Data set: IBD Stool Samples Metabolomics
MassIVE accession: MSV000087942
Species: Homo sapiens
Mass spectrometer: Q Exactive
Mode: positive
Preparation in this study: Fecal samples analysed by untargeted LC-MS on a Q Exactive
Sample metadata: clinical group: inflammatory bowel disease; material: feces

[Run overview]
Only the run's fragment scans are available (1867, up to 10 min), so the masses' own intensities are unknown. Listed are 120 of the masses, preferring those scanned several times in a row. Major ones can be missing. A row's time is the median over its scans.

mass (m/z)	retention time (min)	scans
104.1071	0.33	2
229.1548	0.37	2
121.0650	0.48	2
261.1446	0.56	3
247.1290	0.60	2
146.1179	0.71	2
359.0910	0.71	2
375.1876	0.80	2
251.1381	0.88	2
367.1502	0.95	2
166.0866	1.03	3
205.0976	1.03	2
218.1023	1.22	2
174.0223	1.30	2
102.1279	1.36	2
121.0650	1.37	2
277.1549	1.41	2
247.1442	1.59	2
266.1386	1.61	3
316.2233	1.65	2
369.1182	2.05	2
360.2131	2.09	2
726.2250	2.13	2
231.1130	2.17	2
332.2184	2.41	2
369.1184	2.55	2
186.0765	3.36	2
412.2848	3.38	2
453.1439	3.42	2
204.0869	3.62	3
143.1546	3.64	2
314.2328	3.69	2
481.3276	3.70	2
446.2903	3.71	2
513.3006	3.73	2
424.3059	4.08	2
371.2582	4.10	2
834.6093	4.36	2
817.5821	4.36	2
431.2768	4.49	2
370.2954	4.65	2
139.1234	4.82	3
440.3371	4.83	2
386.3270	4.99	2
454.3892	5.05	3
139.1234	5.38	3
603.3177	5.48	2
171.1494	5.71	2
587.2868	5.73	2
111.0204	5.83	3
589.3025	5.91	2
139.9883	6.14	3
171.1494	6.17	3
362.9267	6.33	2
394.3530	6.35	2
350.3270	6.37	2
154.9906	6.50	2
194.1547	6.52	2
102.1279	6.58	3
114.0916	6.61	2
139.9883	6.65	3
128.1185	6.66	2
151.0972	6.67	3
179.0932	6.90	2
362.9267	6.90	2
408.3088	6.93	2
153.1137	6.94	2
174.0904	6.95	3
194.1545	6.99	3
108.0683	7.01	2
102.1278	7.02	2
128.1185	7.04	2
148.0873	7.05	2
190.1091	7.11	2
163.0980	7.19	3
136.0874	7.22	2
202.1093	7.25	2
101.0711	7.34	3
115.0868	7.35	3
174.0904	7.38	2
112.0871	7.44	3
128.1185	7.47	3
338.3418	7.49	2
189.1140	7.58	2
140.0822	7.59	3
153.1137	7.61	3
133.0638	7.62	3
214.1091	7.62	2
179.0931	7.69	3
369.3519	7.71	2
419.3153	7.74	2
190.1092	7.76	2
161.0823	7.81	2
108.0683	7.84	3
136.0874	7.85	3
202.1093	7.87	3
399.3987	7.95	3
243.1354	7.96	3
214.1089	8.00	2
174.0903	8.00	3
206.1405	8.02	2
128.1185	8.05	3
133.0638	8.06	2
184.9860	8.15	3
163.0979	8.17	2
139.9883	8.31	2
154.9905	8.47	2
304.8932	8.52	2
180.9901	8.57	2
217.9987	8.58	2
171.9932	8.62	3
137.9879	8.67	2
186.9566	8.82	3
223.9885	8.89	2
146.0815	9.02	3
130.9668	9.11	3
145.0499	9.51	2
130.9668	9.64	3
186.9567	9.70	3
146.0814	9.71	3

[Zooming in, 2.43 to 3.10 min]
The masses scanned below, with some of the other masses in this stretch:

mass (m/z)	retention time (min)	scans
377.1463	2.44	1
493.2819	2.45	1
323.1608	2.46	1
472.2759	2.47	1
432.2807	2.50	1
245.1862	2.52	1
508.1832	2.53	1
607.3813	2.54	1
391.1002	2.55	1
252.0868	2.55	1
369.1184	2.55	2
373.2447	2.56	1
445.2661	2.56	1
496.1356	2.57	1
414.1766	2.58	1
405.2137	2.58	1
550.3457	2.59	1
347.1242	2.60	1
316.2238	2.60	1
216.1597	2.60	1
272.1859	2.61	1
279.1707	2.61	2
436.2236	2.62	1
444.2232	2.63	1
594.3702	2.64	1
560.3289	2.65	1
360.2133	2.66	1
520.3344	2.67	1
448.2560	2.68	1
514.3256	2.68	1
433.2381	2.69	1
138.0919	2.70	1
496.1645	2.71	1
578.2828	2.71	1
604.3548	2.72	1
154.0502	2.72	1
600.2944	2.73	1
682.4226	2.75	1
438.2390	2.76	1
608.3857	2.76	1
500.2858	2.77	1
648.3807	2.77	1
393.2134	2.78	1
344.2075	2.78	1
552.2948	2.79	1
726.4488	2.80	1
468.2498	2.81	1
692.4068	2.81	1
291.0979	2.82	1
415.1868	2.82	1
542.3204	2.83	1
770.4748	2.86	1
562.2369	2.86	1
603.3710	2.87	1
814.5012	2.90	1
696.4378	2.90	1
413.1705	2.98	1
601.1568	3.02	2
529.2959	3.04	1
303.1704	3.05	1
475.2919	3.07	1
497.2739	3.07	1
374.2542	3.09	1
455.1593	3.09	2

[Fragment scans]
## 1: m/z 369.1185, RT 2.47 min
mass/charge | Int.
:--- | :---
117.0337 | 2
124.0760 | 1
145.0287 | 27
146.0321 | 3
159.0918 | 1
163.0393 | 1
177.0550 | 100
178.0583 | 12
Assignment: [M+H]+ of C17H20O9; best candidate, uncertain: 3-O-Feruloylquinic acid, COc1cc(C=CC(=O)OC2CC(O)(C(=O)O)CC(O)C2O)ccc1O. Confidence 0.68. Class: Organooxygen compounds.
Assigned peaks:
  m/z 177.0550 C10H9O3+
  m/z 145.0287 C9H5O2+
Possible structures for C17H20O9 [M+H]+ (probability):
  3-O-Feruloylquinic acid, COc1cc(C=CC(=O)OC2CC(O)(C(=O)O)CC(O)C2O)ccc1O: 68%
  COc1ccc(C=CC(=O)OC2CC(O)(C(=O)O)CC(O)C2O)cc1O: 8%
  4-Feruloylquinic acid, COc1cc(C=CC(=O)OC2C(O)CC(O)(C(=O)O)CC2O)ccc1O: 4%
  not listed: 20%

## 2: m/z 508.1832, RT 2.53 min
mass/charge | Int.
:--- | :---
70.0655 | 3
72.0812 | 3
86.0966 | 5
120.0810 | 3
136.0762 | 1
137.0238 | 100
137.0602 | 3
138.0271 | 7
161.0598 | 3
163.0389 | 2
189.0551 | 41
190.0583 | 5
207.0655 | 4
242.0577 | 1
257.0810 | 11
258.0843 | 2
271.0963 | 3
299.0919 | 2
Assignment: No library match. No confident formula. By mass alone: 86.0966 C5H12N+.

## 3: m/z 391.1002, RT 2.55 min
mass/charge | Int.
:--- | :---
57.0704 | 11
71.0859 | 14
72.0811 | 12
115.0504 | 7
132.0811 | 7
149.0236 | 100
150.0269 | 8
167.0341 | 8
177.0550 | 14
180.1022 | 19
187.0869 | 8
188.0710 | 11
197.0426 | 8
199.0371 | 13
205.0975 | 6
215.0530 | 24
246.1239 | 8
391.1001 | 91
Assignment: Appears at about the same time as scan 1, and the two masses fit one molecule, C17H20O9, as [M+H]+ there and [M+Na]+ here. That would make the ion C17H20NaO9+.
Assigned peaks:
  m/z 391.1001 precursor
  m/z 215.0530 C7H12NaO6+
  m/z 199.0371 C10H8NaO3+
  m/z 197.0426 C7H10NaO5+
  m/z 177.0550 C10H9O3+
  m/z 167.0341 C8H7O4+
  m/z 149.0236 C8H5O3+
  m/z 71.0859 C5H11+
  m/z 57.0704 C4H9+

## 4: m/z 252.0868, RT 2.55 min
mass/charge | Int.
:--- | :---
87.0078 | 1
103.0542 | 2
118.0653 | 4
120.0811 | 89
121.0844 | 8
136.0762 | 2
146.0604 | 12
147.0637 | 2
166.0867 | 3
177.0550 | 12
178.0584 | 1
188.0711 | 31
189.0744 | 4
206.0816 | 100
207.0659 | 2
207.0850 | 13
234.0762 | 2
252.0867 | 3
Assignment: [M+H]+ of C12H13NO5, probably n-carboxyacetyl-d-phenylalanine, O=C(O)CC(=O)NC(Cc1ccccc1)C(=O)O. Confidence 0.74. Class: Carboxylic acids and derivatives.
Assigned peaks:
  m/z 252.0867 precursor
  m/z 206.0816 C11H12NO3+
  m/z 188.0711 C11H10NO2+
  m/z 177.0550 C10H9O3+
  m/z 146.0604 C9H8NO+
  m/z 120.0811 C8H10N+ phenylalanine immonium
Possible structures for C12H13NO5 [M+H]+ (probability):
  n-carboxyacetyl-d-phenylalanine, O=C(O)CC(=O)NC(Cc1ccccc1)C(=O)O: 74%
  not listed: 26%

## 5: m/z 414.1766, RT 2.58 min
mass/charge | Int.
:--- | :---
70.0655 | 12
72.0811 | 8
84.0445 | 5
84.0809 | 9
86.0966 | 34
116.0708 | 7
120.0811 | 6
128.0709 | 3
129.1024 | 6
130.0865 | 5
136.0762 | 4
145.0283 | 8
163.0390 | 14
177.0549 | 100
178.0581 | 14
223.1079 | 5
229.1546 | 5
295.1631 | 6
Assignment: Tentative composition C19H28NO9+. A better scan would help confirm this. Confidence 0.77.
Assigned peaks:
  m/z 177.0549 C10H9O3+
  m/z 163.0390 C9H7O3+
  m/z 145.0283 C9H5O2+

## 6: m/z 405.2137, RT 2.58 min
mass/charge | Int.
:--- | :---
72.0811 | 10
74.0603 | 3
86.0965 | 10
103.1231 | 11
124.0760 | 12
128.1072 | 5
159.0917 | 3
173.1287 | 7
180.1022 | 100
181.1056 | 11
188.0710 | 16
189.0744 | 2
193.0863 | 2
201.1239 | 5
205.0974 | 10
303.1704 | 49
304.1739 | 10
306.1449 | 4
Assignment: Tentative composition C20H29N4O5+. Confidence 0.51.
Assigned peaks:
  m/z 303.1704 C17H23N2O3+
  m/z 205.0974 C11H13N2O2+
  m/z 201.1239 C9H17N2O3+
  m/z 188.0710 C11H10NO2+
  m/z 180.1022 C10H14NO2+
  m/z 173.1287 C8H17N2O2+
  m/z 128.1072 C7H14NO+
  m/z 124.0760 C7H10NO+
  m/z 103.1231 C5H15N2+
  m/z 86.0965 C5H12N+
  m/z 72.0811 C4H10N+

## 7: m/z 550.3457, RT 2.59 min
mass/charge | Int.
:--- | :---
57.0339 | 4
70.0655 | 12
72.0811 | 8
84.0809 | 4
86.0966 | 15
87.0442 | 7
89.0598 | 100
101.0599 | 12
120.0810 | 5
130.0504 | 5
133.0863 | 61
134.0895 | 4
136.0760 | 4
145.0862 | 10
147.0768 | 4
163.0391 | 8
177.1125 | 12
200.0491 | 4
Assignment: Tentative composition C23H52NO13+. Confidence 0.68.
Assigned peaks:
  m/z 177.1125 C8H17O4+
  m/z 163.0391 C9H7O3+
  m/z 145.0862 C7H13O3+
  m/z 133.0863 C6H13O3+
  m/z 101.0599 C5H9O2+
  m/z 89.0598 C4H9O2+
  m/z 87.0442 C4H7O2+
Possible structures for C23H48O13 [M+NH4]+ (probability):
  OCCOCCOCCOCCOCCOCC(O)COCCOCCOCCOCCOCCO (in silico): 5%
  OCCOCCOCCOCCOCCOCCOCCOCCOCCOCCOCC(O)CO (in silico): 4%
  OCCOCCOCCOCCOCCOCCOCC(O)COCCOCCOCCOCCO (in silico): 3%
  not listed: 88%

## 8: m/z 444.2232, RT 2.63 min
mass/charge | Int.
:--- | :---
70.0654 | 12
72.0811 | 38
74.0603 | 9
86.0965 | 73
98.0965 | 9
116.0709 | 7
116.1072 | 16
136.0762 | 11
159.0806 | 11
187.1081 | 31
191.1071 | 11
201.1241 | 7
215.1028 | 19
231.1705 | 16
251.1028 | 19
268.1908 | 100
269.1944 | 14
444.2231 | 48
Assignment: C21H34NO9+; most likely C21H33NO9 as [M+H]+. No structure assigned. A better scan would help confirm this. Confidence 0.90.
Assigned peaks:
  m/z 444.2231 precursor
  m/z 268.1908 C15H26NO3+
  m/z 191.1071 C12H15O2+
  m/z 159.0806 C11H11O+
  m/z 136.0762 C8H10NO+
  m/z 116.1072 C6H14NO+
  m/z 116.0709 C5H10NO2+
  m/z 98.0965 C6H12N+
  m/z 86.0965 C5H12N+
  m/z 74.0603 C3H8NO+
  m/z 72.0811 C4H10N+
  m/z 70.0654 C4H8N+
Possible structures for C21H33NO9 [M+H]+ (probability):
  COCCc1ccc(OCC(CNC(C)C)OC2OC(C(=O)O)C(O)C(O)C2O)cc1 (in silico): 17%
  not listed: 83%

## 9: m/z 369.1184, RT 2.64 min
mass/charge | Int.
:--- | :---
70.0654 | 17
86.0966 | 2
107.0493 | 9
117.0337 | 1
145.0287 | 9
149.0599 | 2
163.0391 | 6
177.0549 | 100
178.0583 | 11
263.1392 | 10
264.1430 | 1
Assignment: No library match. No confident formula. By mass alone: 107.0493 C7H7O+, 70.0654 C4H8N+. Commonly read as 70.0654 (proline immonium), though other structures fit.

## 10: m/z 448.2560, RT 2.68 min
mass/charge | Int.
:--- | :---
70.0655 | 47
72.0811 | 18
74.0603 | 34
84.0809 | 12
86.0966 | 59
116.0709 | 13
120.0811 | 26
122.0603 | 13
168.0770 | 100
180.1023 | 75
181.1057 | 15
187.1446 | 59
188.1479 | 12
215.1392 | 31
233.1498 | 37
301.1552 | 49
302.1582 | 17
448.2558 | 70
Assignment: Tentative composition C22H34N5O5+. This ion alone may not settle the call. Confidence 0.55.
Assigned peaks:
  m/z 448.2558 precursor
  m/z 301.1552 C17H21N2O3+
  m/z 233.1498 C10H21N2O4+
  m/z 215.1392 C10H19N2O3+
  m/z 187.1446 C9H19N2O2+
  m/z 180.1023 C10H14NO2+
  m/z 168.0770 C7H10N3O2+
  m/z 122.0603 C7H8NO+
  m/z 120.0811 C8H10N+
  m/z 116.0709 C5H10NO2+
  m/z 86.0966 C5H12N+
  m/z 84.0809 C5H10N+
  m/z 74.0603 C3H8NO+
  m/z 72.0811 C4H10N+
  m/z 70.0655 C4H8N+

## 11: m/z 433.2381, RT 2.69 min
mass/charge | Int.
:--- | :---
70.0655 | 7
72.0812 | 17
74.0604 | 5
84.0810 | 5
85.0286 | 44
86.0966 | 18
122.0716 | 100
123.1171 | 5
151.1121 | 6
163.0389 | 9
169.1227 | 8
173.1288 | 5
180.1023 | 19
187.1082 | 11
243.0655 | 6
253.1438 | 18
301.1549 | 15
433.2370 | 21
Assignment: C20H37N2O6S+; most likely C20H36N2O6S as [M+H]+. No structure assigned. A better scan would help confirm this. Confidence 0.78.
Assigned peaks:
  m/z 433.2370 precursor
  m/z 301.1549 C17H21N2O3+
  m/z 253.1438 C14H21O4+
  m/z 243.0655 C6H15N2O6S+
  m/z 187.1082 C8H15N2O3+
  m/z 180.1023 C10H14NO2+
  m/z 173.1288 C8H17N2O2+
  m/z 169.1227 C10H17O2+
  m/z 163.0389 C9H7O3+
  m/z 151.1121 C10H15O+
  m/z 123.1171 C9H15+
  m/z 86.0966 C5H12N+
  m/z 85.0286 C4H5O2+
  m/z 84.0810 C5H10N+
  m/z 74.0604 C3H8NO+
  m/z 72.0812 C4H10N+
  m/z 70.0655 C4H8N+
Possible structures for C20H36N2O6S [M+H]+ (probability):
  CCCCCC=CC(CC(=O)OC(CC(=O)[O-])C[N+](C)(C)C)SCC(N)C(=O)O (in silico): 11%
  CCCCCC=CC(CC(=O)OC(CCC(=O)[O-])[N+](C)(C)C)SCC(N)C(=O)O (in silico): 3%
  not listed: 86%

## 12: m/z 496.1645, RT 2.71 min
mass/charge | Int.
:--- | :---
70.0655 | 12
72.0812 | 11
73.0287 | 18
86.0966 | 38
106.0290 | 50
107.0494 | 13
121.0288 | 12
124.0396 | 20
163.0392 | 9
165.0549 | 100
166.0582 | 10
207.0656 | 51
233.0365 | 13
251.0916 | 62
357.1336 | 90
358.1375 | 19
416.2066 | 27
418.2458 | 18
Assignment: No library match. No confident formula. By mass alone: 124.0396 C6H6NO2+, 107.0494 C7H7O+, 86.0966 C5H12N+, 73.0287 C3H5O2+, 72.0812 C4H10N+, 70.0655 C4H8N+. Commonly read as 86.0966 (leucine or isoleucine immonium), though other structures fit.

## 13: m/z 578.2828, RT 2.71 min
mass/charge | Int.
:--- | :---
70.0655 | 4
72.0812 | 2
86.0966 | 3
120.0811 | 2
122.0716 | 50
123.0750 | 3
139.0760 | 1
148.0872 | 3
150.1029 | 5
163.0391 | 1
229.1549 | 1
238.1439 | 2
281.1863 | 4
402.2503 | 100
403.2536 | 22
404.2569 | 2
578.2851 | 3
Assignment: C27H40N5O9+; most likely C27H39N5O9 as [M+H]+. No structure assigned. Confidence 0.82.
Assigned peaks:
  m/z 578.2851 precursor
  m/z 402.2503 C21H32N5O3+
  m/z 150.1029 C8H12N3+
  m/z 122.0716 C6H8N3+
  m/z 70.0655 C4H8N+

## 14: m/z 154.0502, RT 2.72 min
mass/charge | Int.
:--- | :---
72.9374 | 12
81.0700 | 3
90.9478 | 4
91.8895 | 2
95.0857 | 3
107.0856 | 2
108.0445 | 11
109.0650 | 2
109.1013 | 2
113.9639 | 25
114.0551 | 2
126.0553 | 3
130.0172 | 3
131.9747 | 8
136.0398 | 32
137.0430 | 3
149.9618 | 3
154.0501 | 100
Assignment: C7H8NO3+; most likely C7H7NO3 as [M+H]+. No structure assigned.

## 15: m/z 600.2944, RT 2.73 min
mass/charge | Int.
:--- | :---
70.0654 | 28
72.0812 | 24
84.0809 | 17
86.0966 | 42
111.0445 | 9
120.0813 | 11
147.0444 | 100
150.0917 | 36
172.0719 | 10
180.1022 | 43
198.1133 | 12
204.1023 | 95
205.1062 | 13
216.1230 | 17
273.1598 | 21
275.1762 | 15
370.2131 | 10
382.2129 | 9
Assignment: C31H42N3O9+; most likely C31H41N3O9 as [M+H]+. No structure assigned. Confidence 0.85.
Assigned peaks:
  m/z 382.2129 C22H28N3O3+
  m/z 370.2131 C21H28N3O3+
  m/z 275.1762 C16H23N2O2+
  m/z 273.1598 C16H21N2O2+
  m/z 216.1230 C10H18NO4+
  m/z 204.1023 C12H14NO2+
  m/z 198.1133 C10H16NO3+
  m/z 180.1022 C10H14NO2+
  m/z 172.0719 C6H10N3O3+
  m/z 150.0917 C9H12NO+
  m/z 147.0444 C9H7O2+
  m/z 120.0813 C8H10N+
  m/z 111.0445 C6H7O2+
  m/z 86.0966 C5H12N+
  m/z 84.0809 C5H10N+
  m/z 72.0812 C4H10N+
  m/z 70.0654 C4H8N+

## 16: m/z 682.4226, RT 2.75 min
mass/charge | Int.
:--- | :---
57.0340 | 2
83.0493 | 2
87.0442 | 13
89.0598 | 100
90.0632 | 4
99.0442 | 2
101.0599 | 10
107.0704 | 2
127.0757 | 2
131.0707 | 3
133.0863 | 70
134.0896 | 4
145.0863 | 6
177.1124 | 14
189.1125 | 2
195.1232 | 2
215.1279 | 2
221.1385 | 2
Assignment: C29H64NO16+; most likely C29H60O16 as [M+NH4]+. No structure assigned. Confidence 0.79.
Assigned peaks:
  m/z 177.1124 C8H17O4+
  m/z 145.0863 C7H13O3+
  m/z 133.0863 C6H13O3+
  m/z 101.0599 C5H9O2+
  m/z 89.0598 C4H9O2+
  m/z 87.0442 C4H7O2+
Possible structures for C29H60O16 [M+NH4]+ (probability):
  OCCOCCOCCOCCOCCOCCOCCOCC(O)COCCOCCOCCOCCOCCOCCO (in silico): 9%
  COC(O)COCCOCCOCCOCCOCCOCCOCCOCCOCCOCCOCCOCCOCCO: 5%
  OCCOCCOCCOCCOCCOCCOCC(O)CC(O)COCCOCCOCCOCCOCCOCCO (in silico): 3%
  not listed: 83%

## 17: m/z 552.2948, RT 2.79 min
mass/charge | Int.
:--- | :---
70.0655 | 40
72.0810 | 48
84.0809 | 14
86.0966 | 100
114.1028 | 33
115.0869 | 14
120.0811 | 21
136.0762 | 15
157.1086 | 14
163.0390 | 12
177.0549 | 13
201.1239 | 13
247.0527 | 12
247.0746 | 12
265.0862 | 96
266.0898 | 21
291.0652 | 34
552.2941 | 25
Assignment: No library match. No confident formula. By mass alone: 157.1086 C6H13N4O+, 136.0762 C8H10NO+, 120.0811 C8H10N+, 115.0869 C5H11N2O+, 114.1028 C5H12N3+, 86.0966 C5H12N+, 84.0809 C5H10N+, 72.0810 C4H10N+, 70.0655 C4H8N+. Commonly read as 136.0762 (tyrosine immonium), 120.0811 (phenylalanine immonium), 86.0966 (leucine or isoleucine immonium), though other structures fit.

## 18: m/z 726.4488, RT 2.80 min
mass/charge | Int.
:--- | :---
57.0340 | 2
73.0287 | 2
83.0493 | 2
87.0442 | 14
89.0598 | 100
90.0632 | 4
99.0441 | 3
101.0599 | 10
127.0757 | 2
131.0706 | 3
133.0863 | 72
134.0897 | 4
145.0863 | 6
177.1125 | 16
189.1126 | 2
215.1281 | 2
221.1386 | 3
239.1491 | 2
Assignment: C31H68NO17+; most likely C31H64O17 as [M+NH4]+. No structure assigned. Confidence 0.81. Class: Glycerolipids.
Assigned peaks:
  m/z 177.1125 C8H17O4+
  m/z 145.0863 C7H13O3+
  m/z 133.0863 C6H13O3+
  m/z 101.0599 C5H9O2+
  m/z 89.0598 C4H9O2+
  m/z 87.0442 C4H7O2+
Possible structures for C31H64O17 [M+NH4]+ (probability):
  OCCOCCOCCOCCOCCOCCOCCOCC(O)COCCOCCOCCOCCOCCOCCOCCO (in silico): 7%
  OCCOCCOCCOCCOCCOCCOCCOCCOCC(O)COCCOCCOCCOCCOCCOCCO (in silico): 3%
  not listed: 90%

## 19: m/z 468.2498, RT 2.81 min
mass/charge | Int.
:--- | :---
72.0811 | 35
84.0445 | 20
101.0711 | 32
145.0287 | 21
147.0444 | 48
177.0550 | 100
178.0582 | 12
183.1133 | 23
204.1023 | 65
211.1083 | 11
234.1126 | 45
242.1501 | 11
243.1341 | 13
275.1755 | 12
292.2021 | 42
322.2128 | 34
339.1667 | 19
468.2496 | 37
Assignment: C26H34N3O5+; most likely C26H33N3O5 as [M+H]+. No structure assigned. Confidence 0.96.
Assigned peaks:
  m/z 468.2496 precursor
  m/z 322.2128 C17H28N3O3+
  m/z 292.2021 C16H26N3O2+
  m/z 275.1755 C16H23N2O2+
  m/z 243.1341 C11H19N2O4+
  m/z 242.1501 C11H20N3O3+
  m/z 234.1126 C13H16NO3+
  m/z 211.1083 C10H15N2O3+
  m/z 204.1023 C12H14NO2+
  m/z 183.1133 C9H15N2O2+
  m/z 177.0550 C10H9O3+
  m/z 147.0444 C9H7O2+
  m/z 145.0287 C9H5O2+
  m/z 101.0711 C4H9N2O+
  m/z 84.0445 C4H6NO+
  m/z 72.0811 C4H10N+
Possible structures for C26H33N3O5 [M+H]+ (probability):
  COc1cc(C=CC(=O)N(CCCCN)CCCNC(=O)C=Cc2ccc(O)cc2)ccc1O: 8%
  COc1cc(C=CC(=O)NCCCNCCCCNC(=O)C=Cc2ccc(O)cc2)ccc1O: 6%
  COc1cc(C=CC(=O)NCCCCNCCCNC(=O)C=Cc2ccc(O)cc2)ccc1O: 6%
  COc1cc(C=CC(=O)NCCCN(CCCCN)C(=O)C=Cc2ccc(O)cc2)ccc1O: 3%
  not listed: 77%

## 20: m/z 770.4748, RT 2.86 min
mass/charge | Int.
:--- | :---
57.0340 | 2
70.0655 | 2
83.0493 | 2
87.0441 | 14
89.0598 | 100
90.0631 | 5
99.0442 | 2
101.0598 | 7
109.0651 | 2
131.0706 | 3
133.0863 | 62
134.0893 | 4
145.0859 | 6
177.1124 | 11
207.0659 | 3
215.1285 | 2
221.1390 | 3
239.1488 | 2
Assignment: C33H72NO18+; most likely C33H68O18 as [M+NH4]+. No structure assigned. Confidence 0.89.
Assigned peaks:
  m/z 177.1124 C8H17O4+
  m/z 145.0859 C7H13O3+
  m/z 133.0863 C6H13O3+
  m/z 101.0598 C5H9O2+
  m/z 89.0598 C4H9O2+
  m/z 87.0441 C4H7O2+
Possible structures for C33H68O18 [M+NH4]+ (probability):
  OCCOCCOCCOCCOCCOCC(COCCOCCOCCOCCOCCO)OCCOCCOCCOCCOCCO: 13%
  not listed: 87%

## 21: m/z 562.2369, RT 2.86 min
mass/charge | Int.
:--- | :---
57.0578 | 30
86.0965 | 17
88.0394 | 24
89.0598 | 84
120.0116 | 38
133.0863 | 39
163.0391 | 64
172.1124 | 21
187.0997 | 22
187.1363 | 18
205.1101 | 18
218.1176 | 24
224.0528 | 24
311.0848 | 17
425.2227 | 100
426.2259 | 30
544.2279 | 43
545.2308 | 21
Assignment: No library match. No confident formula. Mass differences fit H2O to 544.2279. By mass alone: 172.1124 C12H14N+, 133.0863 C6H13O3+, 89.0598 C4H9O2+, 88.0394 C3H6NO2+, 86.0965 C5H12N+. Commonly read as 133.0863 (polyethylene glycol unit), 89.0598 (polyethylene glycol unit), 86.0965 (leucine or isoleucine immonium), though other structures fit.

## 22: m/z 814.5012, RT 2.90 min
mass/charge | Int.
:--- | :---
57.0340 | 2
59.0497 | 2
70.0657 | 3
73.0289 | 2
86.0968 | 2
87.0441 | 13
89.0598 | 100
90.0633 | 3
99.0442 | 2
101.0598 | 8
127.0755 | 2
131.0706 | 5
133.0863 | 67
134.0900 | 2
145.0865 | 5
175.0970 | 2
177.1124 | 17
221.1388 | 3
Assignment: C35H76NO19+; most likely C35H72O19 as [M+NH4]+. No structure assigned. Confidence 0.89.
Assigned peaks:
  m/z 177.1124 C8H17O4+
  m/z 145.0865 C7H13O3+
  m/z 133.0863 C6H13O3+
  m/z 131.0706 C6H11O3+
  m/z 101.0598 C5H9O2+
  m/z 89.0598 C4H9O2+
  m/z 87.0441 C4H7O2+
Possible structures for C35H72O19 [M+NH4]+ (probability):
  OCCOCCOCCOCCOCCOCCOCCOCCOCCOCCOCCOCCOCCOCCOCCOCCOCC(O)CO (in silico): 8%
  OCCOCCOCCOCCOCC(COCCOCCOCCO)(COCCOCCOCCOCCO)COCCOCCOCCOCCO: 5%
  not listed: 87%

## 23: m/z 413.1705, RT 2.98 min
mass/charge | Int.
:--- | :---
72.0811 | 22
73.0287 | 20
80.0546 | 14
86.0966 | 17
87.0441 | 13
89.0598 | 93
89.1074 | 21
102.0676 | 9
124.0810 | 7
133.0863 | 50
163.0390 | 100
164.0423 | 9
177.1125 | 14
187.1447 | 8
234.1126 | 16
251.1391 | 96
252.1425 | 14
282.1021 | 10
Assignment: C22H25N2O6+; most likely C22H24N2O6 as [M+H]+. No structure assigned. Confidence 0.74.
Assigned peaks:
  m/z 251.1391 C13H19N2O3+
  m/z 234.1126 C13H16NO3+
  m/z 163.0390 C9H7O3+
  m/z 89.1074 C4H13N2+
  m/z 87.0441 C4H7O2+
  m/z 86.0966 C5H12N+
  m/z 73.0287 C3H5O2+
  m/z 72.0811 C4H10N+
Possible structures for C22H24N2O6 [M+H]+ (probability):
  Dicaffeoylputrescine, O=C(C=Cc1ccc(O)c(O)c1)NCCCCNC(=O)C=Cc1ccc(O)c(O)c1: 39%
  NCCCCN(C(=O)C=Cc1ccc(O)c(O)c1)C(=O)C=Cc1ccc(O)c(O)c1: 5%
  O=C(C=Cc1ccc(O)cc1O)NCCCCNC(=O)C=Cc1ccc(O)cc1O: 3%
  not listed: 53%

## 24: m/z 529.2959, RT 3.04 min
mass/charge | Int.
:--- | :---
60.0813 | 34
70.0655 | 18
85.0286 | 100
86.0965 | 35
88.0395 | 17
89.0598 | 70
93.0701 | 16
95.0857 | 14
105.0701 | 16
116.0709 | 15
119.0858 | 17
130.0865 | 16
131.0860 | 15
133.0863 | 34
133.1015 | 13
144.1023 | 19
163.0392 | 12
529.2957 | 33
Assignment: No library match. Candidate ion formulas, none certain: C26H45N2O7S+, score 0.11. By mass alone: 144.1023 C7H14NO2+, 133.1015 C10H13+, 133.0863 C6H13O3+, 131.0860 C10H11+, 130.0865 C6H12NO2+, 119.0858 C9H11+, 116.0709 C5H10NO2+, 105.0701 C8H9+, 95.0857 C7H11+, 93.0701 C7H9+, 89.0598 C4H9O2+, 88.0395 C3H6NO2+, 86.0965 C5H12N+, 85.0286 C4H5O2+, 70.0655 C4H8N+, 60.0813 C3H10N+. Commonly read as 133.0863 (polyethylene glycol unit), 89.0598 (polyethylene glycol unit), 86.0965 (leucine or isoleucine immonium), though other structures fit.

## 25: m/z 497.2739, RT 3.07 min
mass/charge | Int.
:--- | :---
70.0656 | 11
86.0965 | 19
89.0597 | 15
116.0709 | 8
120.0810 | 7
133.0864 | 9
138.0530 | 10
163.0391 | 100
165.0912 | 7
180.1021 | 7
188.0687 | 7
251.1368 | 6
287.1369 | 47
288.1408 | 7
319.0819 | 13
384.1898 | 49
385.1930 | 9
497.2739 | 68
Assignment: C25H38N4NaO5+; most likely C25H38N4O5 as [M+Na]+. No structure assigned. Confidence 0.91. Class: Polypeptides. A better scan would help confirm this.
Assigned peaks:
  m/z 497.2739 precursor
  m/z 384.1898 C19H27N3NaO4+
  m/z 287.1369 C14H20N2NaO3+
  m/z 251.1368 C11H20N2NaO3+
  m/z 188.0687 C9H11NNaO2+
  m/z 180.1021 C10H14NO2+
  m/z 165.0912 C10H13O2+
  m/z 163.0391 C9H7O3+
  m/z 138.0530 C5H9NNaO2+
  m/z 120.0810 C8H10N+
  m/z 116.0709 C5H10NO2+
  m/z 86.0965 C5H12N+
  m/z 70.0656 C4H8N+
Possible structures for C25H38N4O5 [M+Na]+ (probability):
  CCC(C)C(NC(=O)C1CCCN1C(=O)C(Cc1ccccc1)NC(=O)C(N)C(C)C)C(=O)O (in silico): 6%
  CC(C)CC(NC(=O)C1CCCN1C(=O)C(Cc1ccccc1)NC(=O)C(N)C(C)C)C(=O)O (in silico): 5%
  not listed: 89%

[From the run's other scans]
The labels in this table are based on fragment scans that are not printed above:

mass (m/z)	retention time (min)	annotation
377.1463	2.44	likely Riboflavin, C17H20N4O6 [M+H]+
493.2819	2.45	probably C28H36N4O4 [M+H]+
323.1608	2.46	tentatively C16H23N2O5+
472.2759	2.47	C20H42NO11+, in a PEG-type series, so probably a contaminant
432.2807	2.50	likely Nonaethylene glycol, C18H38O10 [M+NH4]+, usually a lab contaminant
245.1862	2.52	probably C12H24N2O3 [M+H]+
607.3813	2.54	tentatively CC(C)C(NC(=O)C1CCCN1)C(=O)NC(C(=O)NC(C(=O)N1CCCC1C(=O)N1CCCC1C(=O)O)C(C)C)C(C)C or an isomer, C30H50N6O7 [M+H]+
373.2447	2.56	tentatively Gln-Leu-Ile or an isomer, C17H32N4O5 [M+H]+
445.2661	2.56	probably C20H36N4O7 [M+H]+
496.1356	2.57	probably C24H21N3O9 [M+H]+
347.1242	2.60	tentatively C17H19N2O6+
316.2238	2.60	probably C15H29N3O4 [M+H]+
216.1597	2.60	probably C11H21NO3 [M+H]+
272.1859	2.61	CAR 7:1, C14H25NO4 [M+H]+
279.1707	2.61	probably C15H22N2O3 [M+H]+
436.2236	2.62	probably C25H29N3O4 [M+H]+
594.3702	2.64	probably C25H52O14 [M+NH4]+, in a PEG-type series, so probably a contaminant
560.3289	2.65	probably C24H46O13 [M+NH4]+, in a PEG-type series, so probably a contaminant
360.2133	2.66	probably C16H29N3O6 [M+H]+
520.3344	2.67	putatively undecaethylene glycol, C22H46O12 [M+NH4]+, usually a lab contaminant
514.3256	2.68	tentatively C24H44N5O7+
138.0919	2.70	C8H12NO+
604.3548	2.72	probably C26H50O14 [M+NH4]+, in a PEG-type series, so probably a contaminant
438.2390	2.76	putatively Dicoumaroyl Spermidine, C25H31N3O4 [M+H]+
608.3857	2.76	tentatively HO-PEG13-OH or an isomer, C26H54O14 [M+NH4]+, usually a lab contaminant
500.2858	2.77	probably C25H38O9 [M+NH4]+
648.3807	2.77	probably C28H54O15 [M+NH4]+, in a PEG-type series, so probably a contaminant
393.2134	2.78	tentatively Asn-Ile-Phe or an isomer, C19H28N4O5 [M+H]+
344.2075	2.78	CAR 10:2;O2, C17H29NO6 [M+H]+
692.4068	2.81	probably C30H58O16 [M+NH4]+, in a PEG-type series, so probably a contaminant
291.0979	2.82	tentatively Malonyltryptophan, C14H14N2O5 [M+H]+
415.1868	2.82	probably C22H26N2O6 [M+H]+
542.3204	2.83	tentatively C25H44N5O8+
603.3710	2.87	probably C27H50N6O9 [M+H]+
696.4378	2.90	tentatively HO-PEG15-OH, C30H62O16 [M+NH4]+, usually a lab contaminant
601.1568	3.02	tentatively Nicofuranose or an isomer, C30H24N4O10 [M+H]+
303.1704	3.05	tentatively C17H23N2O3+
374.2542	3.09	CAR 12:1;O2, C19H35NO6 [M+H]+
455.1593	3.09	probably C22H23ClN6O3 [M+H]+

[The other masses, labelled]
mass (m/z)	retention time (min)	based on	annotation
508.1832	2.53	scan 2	unknown
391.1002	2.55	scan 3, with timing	probably [M+Na]+ of the molecule that gives 369.1184 (tentatively 3-O-Feruloylquinic acid)
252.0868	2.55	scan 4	likely n-carboxyacetyl-d-phenylalanine, C12H13NO5 [M+H]+
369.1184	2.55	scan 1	tentatively 3-O-Feruloylquinic acid, C17H20O9 [M+H]+
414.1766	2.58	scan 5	tentatively C19H28NO9+
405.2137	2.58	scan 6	tentatively C20H29N4O5+
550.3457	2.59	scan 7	tentatively C23H52NO13+, in a PEG-type series, so probably a contaminant
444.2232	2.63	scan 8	probably C21H33NO9 [M+H]+
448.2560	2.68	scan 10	tentatively C22H34N5O5+
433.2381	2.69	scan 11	probably C20H36N2O6S [M+H]+
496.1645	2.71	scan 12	unknown
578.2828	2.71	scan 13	probably C27H39N5O9 [M+H]+
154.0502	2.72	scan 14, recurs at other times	probably C7H7NO3 [M+H]+ (perhaps background, or a peak's tail)
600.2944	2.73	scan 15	probably C31H41N3O9 [M+H]+
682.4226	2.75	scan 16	probably C29H60O16 [M+NH4]+, in a PEG-type series, so probably a contaminant
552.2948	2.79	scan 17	unknown
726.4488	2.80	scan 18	probably C31H64O17 [M+NH4]+, in a PEG-type series, so probably a contaminant
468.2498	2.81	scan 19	probably C26H33N3O5 [M+H]+
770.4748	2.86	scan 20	probably C33H68O18 [M+NH4]+, in a PEG-type series, so probably a contaminant
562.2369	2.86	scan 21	unknown
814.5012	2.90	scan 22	probably C35H72O19 [M+NH4]+, in a PEG-type series, so probably a contaminant
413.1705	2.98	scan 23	probably C22H24N2O6 [M+H]+
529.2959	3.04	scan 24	unknown
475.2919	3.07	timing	probably [M+H]+ of the molecule that gives 497.2739 (C25H38N4O5)
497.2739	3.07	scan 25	probably C25H38N4O5 [M+Na]+

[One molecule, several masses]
- At 2.55 min, 2 masses probably come from one molecule, tentatively 3-O-Feruloylquinic acid (C17H20O9): 369.1184 [M+H]+ and 391.1002 [M+Na]+.
- At 3.07 min, 2 masses probably come from one molecule, C25H38N4O5: 497.2739 [M+Na]+ and 475.2919 [M+H]+.